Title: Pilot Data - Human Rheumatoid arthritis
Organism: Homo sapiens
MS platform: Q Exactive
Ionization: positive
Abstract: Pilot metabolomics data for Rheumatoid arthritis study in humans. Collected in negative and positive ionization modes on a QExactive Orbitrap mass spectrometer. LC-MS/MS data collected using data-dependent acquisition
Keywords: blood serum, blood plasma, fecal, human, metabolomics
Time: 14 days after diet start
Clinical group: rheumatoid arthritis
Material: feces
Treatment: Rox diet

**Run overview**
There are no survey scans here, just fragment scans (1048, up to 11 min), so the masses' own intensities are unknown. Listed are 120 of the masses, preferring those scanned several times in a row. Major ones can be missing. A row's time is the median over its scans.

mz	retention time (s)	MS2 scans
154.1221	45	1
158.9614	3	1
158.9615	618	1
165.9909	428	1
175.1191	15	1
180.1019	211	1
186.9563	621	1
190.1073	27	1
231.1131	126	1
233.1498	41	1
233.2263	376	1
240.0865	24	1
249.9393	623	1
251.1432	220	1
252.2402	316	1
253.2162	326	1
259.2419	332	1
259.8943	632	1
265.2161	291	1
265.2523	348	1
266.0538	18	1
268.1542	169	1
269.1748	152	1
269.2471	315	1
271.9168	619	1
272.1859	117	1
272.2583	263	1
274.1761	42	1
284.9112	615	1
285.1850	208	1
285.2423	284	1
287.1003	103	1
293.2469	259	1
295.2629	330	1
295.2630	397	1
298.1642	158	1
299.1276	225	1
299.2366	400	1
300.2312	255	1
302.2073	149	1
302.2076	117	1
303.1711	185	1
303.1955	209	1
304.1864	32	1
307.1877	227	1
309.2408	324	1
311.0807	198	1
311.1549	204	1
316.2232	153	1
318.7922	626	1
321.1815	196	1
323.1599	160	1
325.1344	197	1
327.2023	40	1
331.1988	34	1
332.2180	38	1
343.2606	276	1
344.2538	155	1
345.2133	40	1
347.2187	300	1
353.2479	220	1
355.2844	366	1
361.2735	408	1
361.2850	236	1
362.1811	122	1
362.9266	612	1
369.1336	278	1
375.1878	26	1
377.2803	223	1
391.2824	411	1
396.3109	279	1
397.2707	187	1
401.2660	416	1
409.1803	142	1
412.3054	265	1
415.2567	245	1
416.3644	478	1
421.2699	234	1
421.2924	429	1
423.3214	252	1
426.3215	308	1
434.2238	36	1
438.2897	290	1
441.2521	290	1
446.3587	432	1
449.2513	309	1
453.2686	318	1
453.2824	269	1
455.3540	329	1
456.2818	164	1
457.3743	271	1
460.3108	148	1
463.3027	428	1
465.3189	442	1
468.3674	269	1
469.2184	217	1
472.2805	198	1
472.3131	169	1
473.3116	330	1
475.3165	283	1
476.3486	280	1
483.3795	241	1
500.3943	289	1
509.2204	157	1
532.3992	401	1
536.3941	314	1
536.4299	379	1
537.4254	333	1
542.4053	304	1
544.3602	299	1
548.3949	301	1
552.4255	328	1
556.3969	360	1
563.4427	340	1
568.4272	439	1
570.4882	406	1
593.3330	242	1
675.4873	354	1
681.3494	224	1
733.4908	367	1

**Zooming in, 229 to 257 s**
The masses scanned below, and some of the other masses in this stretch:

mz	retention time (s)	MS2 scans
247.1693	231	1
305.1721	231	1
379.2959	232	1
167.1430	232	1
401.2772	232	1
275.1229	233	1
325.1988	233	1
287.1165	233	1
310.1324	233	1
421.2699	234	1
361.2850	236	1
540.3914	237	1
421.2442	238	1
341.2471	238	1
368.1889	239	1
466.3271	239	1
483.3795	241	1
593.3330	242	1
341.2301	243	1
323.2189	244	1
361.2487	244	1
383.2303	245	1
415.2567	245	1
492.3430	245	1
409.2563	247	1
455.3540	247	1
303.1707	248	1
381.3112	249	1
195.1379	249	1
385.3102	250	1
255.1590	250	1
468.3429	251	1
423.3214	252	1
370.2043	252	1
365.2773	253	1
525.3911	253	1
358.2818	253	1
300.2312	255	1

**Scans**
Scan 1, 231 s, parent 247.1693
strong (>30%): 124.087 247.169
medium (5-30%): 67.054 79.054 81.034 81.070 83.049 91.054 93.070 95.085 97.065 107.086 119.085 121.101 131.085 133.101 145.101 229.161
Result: Fragments: 145.101 C11H13+, 81.034 C5H5O+. Composition C16H23O2+; not identified further. Confidence 0.99.

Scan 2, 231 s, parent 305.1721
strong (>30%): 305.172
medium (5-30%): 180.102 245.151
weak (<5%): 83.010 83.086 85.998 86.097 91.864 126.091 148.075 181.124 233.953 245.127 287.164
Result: Precursor loses C2H4O2 to 245.151. Low-mass fragments fit 126.091 C7H12NO+, 86.097 C5H12N+, 83.086 C6H11+.

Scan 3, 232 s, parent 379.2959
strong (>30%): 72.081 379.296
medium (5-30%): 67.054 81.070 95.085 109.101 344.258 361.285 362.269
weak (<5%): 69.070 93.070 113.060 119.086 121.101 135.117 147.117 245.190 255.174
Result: Peaks explained: 361.285 C22H37N2O2+, 72.081 C4H10N+. Likely formula C22H38N2O3 ([M+H]+, ion C22H39N2O3+). Confidence 0.82.

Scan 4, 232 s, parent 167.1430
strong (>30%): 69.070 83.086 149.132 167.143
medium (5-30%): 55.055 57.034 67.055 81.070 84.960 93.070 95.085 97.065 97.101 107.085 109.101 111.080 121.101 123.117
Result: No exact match. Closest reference: Citronellic acid, CC(C)=CCCC(C)CC(=O)O ([M+H-H2O]+ 153.1274), shifted by +14.0157 (+CH2). Ion formula C11H19O+. Reads as one more CH2 (methylated form or homolog).

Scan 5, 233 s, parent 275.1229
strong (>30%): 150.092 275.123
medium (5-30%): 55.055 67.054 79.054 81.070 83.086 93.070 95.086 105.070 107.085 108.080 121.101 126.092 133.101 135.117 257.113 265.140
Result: Precursor loses H2O to 257.113. Low-mass fragments fit 150.092 C9H12NO+, 95.086 C7H11+, 93.070 C7H9+, 81.070 C6H9+, 55.055 C4H7+.

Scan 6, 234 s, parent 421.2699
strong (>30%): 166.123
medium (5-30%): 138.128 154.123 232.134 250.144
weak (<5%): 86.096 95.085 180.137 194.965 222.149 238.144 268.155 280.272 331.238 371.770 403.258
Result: Fragment formulas: 250.144 C14H20NO3+, 166.123 C10H16NO+. Composition C23H37N2O5+; not identified further. Confidence 0.94.

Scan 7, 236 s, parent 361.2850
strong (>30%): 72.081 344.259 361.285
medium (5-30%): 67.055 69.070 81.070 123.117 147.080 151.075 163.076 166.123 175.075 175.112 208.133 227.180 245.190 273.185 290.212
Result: Comes out with scan 3, and the two masses fit one molecule, C22H38N2O3, as [M+H]+ there and [M+H-H2O]+ here. The ion is then C22H37N2O2+.

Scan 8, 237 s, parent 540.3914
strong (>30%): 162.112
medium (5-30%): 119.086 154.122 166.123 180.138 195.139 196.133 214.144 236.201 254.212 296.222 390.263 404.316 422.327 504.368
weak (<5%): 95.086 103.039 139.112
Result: Low-mass fragments fit 166.123 C10H16NO+, 162.112 C7H16NO3+, 154.122 C9H16NO+, 119.086 C9H11+.

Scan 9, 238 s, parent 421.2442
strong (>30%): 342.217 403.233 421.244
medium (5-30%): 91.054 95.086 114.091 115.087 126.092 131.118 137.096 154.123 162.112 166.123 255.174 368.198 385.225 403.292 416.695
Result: Precursor loses H2O to 403.233. Ion formula probably C21H33N4O5+. Confidence 0.75.

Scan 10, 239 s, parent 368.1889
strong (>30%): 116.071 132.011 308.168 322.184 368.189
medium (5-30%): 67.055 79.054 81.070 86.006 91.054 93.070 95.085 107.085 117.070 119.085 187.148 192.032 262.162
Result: Likely formula C19H29NO4S ([M+H]+, ion C19H30NO4S+). Confidence 0.91.

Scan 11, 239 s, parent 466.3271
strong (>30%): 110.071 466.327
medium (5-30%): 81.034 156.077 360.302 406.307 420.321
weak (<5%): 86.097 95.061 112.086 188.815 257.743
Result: Likely formula C25H43N3O5 ([M+H]+, ion C25H44N3O5+). Confidence 0.93.
Candidates for C25H43N3O5 [M+H]+, with the chance of each: O=C(O)CCCCCCCCCCCCCCCCCC(=O)NC(Cc1cnc[nH]1)C(=O)O (in silico): 20% | not listed: 80%

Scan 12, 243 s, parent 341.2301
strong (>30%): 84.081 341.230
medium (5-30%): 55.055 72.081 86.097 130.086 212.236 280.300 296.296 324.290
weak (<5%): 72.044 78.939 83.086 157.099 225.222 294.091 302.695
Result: Low-mass fragments fit 130.086 C6H12NO2+, 86.097 C5H12N+, 84.081 C5H10N+, 72.081 C4H10N+, 55.055 C4H7+. Often a marker: 84.081 (lysine or pipecolate immonium); isomers are possible.

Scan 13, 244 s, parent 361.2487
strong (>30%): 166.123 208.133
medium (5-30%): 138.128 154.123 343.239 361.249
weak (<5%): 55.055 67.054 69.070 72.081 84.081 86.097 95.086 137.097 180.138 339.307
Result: Assigned product ions: 208.133 C12H18NO2+, 166.123 C10H16NO+, 154.123 C9H16NO+. Ion formula probably C21H33N2O3+. Confidence 0.60.

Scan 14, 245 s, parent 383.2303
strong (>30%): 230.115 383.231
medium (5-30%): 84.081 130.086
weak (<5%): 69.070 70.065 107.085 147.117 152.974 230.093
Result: Assigned ions: 230.115 C12H17NNaO2+, 84.081 C5H10N+. Ion formula probably C21H32N2NaO3+. Confidence 0.70.

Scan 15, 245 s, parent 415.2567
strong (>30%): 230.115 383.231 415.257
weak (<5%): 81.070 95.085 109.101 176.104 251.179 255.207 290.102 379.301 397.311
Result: Precursor loses CH4O to 383.231. Formula candidates: C22H36N2NaO4+, score 0.15.

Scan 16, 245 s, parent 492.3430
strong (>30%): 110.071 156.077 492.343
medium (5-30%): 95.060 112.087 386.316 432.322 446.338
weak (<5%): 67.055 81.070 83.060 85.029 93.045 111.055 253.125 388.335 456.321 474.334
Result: Level 3: related to *NC(Cc1ncc[nH]1)C(=O)O with * = one 20:2 acyl chain, with +CH2O2 (+46.0055 Da). Ion C27H46N3O5+, neutral C27H45N3O5. Treat the relationship as a lead only.

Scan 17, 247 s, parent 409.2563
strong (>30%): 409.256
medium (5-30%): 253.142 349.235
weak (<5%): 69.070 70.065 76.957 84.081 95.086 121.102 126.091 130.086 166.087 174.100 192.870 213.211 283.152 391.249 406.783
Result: Precursor loses C2H4O2 to 349.235. Low-mass fragments fit 166.087 C9H12NO2+, 130.086 C6H12NO2+, 95.086 C7H11+, 84.081 C5H10N+, 70.065 C4H8N+. Often a marker: 84.081 (lysine or pipecolate immonium); isomers are possible.

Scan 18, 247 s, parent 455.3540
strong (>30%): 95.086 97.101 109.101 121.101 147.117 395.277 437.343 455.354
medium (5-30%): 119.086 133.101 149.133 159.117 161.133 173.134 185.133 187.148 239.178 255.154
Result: Precursor loses H2O to 437.343. Low-mass fragments fit 147.117 C11H15+, 121.101 C9H13+, 109.101 C8H13+, 97.101 C7H13+, 95.086 C7H11+.

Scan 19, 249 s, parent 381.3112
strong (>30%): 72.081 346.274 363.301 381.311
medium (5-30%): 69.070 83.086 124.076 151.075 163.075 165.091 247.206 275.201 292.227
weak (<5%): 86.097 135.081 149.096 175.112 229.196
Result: Assigned ions: 363.301 C22H39N2O2+, 346.274 C22H36NO2+, 292.227 C18H30NO2+, 163.075 C10H11O2+, 151.075 C9H11O2+, 72.081 C4H10N+. Likely formula C22H40N2O3 ([M+H]+, ion C22H41N2O3+). Confidence 0.93.

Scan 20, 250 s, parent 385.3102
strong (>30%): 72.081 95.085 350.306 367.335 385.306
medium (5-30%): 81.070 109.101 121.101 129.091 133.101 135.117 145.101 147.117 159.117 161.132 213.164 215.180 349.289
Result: Precursor loses 2 H2O to 349.289. Low-mass fragments fit 161.132 C12H17+, 145.101 C11H13+, 135.117 C10H15+, 95.085 C7H11+, 72.081 C4H10N+.

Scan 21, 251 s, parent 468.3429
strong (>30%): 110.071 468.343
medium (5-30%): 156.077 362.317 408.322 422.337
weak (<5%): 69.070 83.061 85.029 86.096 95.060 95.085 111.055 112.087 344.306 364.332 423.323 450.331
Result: Ion formula probably C25H46N3O5+. Confidence 0.53.

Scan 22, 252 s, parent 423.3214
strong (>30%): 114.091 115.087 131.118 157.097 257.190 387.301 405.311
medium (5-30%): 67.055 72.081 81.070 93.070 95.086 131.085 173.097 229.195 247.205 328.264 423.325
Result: Likely formula C24H42N2O4 ([M+H]+, ion C24H43N2O4+). Confidence 0.88.

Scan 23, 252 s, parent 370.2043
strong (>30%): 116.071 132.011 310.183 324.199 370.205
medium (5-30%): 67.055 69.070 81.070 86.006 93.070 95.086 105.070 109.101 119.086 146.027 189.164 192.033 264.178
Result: Peaks explained: 324.199 C18H30NO2S+, 310.183 C17H28NO2S+, 132.011 C4H6NO2S+, 116.071 C5H10NO2+. Likely formula C19H31NO4S ([M+H]+, ion C19H32NO4S+). Confidence 0.88.

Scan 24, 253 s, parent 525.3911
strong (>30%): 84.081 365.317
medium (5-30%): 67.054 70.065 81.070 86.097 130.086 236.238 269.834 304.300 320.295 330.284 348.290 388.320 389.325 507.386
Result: Low-mass fragments fit 130.086 C6H12NO2+, 86.097 C5H12N+, 84.081 C5H10N+, 81.070 C6H9+, 70.065 C4H8N+. Often a marker: 84.081 (lysine or pipecolate immonium); isomers are possible. Formula candidates: C29H53N2O6+, score 0.13.

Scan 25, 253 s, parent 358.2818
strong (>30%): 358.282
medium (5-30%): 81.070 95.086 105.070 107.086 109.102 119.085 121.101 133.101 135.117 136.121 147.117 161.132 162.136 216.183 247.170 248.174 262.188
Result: Ion formula probably C24H37O2+. The selected precursor is its M+1 isotope peak.

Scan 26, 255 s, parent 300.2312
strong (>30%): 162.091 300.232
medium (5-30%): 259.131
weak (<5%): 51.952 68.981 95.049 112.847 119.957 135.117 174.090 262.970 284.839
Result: Low-mass fragments fit 135.117 C10H15+, 95.049 C6H7O+.

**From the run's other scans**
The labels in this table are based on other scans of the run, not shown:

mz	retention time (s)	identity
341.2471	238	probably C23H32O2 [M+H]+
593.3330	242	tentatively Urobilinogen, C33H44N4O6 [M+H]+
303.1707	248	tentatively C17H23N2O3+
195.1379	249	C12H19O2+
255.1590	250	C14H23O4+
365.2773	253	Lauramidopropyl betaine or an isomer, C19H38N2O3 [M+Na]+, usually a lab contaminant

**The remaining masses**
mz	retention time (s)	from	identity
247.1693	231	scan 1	C16H23O2+
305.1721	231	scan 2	unknown
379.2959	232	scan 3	probably C22H38N2O3 [M+H]+
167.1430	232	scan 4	C11H19O+
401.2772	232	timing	probably [M+Na]+ of the molecule that gives 379.2959 (C22H38N2O3)
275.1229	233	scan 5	unknown
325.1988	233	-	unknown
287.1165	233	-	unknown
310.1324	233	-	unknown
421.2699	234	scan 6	C23H37N2O5+
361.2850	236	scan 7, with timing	probably [M+H-H2O]+ of the molecule that gives 379.2959 (C22H38N2O3)
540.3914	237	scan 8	unknown
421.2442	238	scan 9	tentatively C21H33N4O5+
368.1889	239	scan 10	probably C19H29NO4S [M+H]+
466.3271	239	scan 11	probably C25H43N3O5 [M+H]+
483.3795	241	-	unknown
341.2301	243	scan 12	unknown
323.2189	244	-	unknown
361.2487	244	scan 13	tentatively C21H33N2O3+
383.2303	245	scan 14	tentatively C21H32N2NaO3+
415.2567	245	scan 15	unknown
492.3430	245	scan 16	C27H46N3O5+
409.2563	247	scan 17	unknown
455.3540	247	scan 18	unknown
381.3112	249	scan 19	probably C22H40N2O3 [M+H]+
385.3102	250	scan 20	unknown
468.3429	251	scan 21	tentatively C25H46N3O5+
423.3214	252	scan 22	probably C24H42N2O4 [M+H]+
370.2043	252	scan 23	probably C19H31NO4S [M+H]+
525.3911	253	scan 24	unknown
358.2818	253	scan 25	perhaps an isotope peak of C24H37O2+
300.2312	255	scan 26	unknown

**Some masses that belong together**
- At 232 s, 3 masses probably come from one molecule, C22H38N2O3: 379.2959 [M+H]+, 401.2772 [M+Na]+ and 361.2850 [M+H-H2O]+.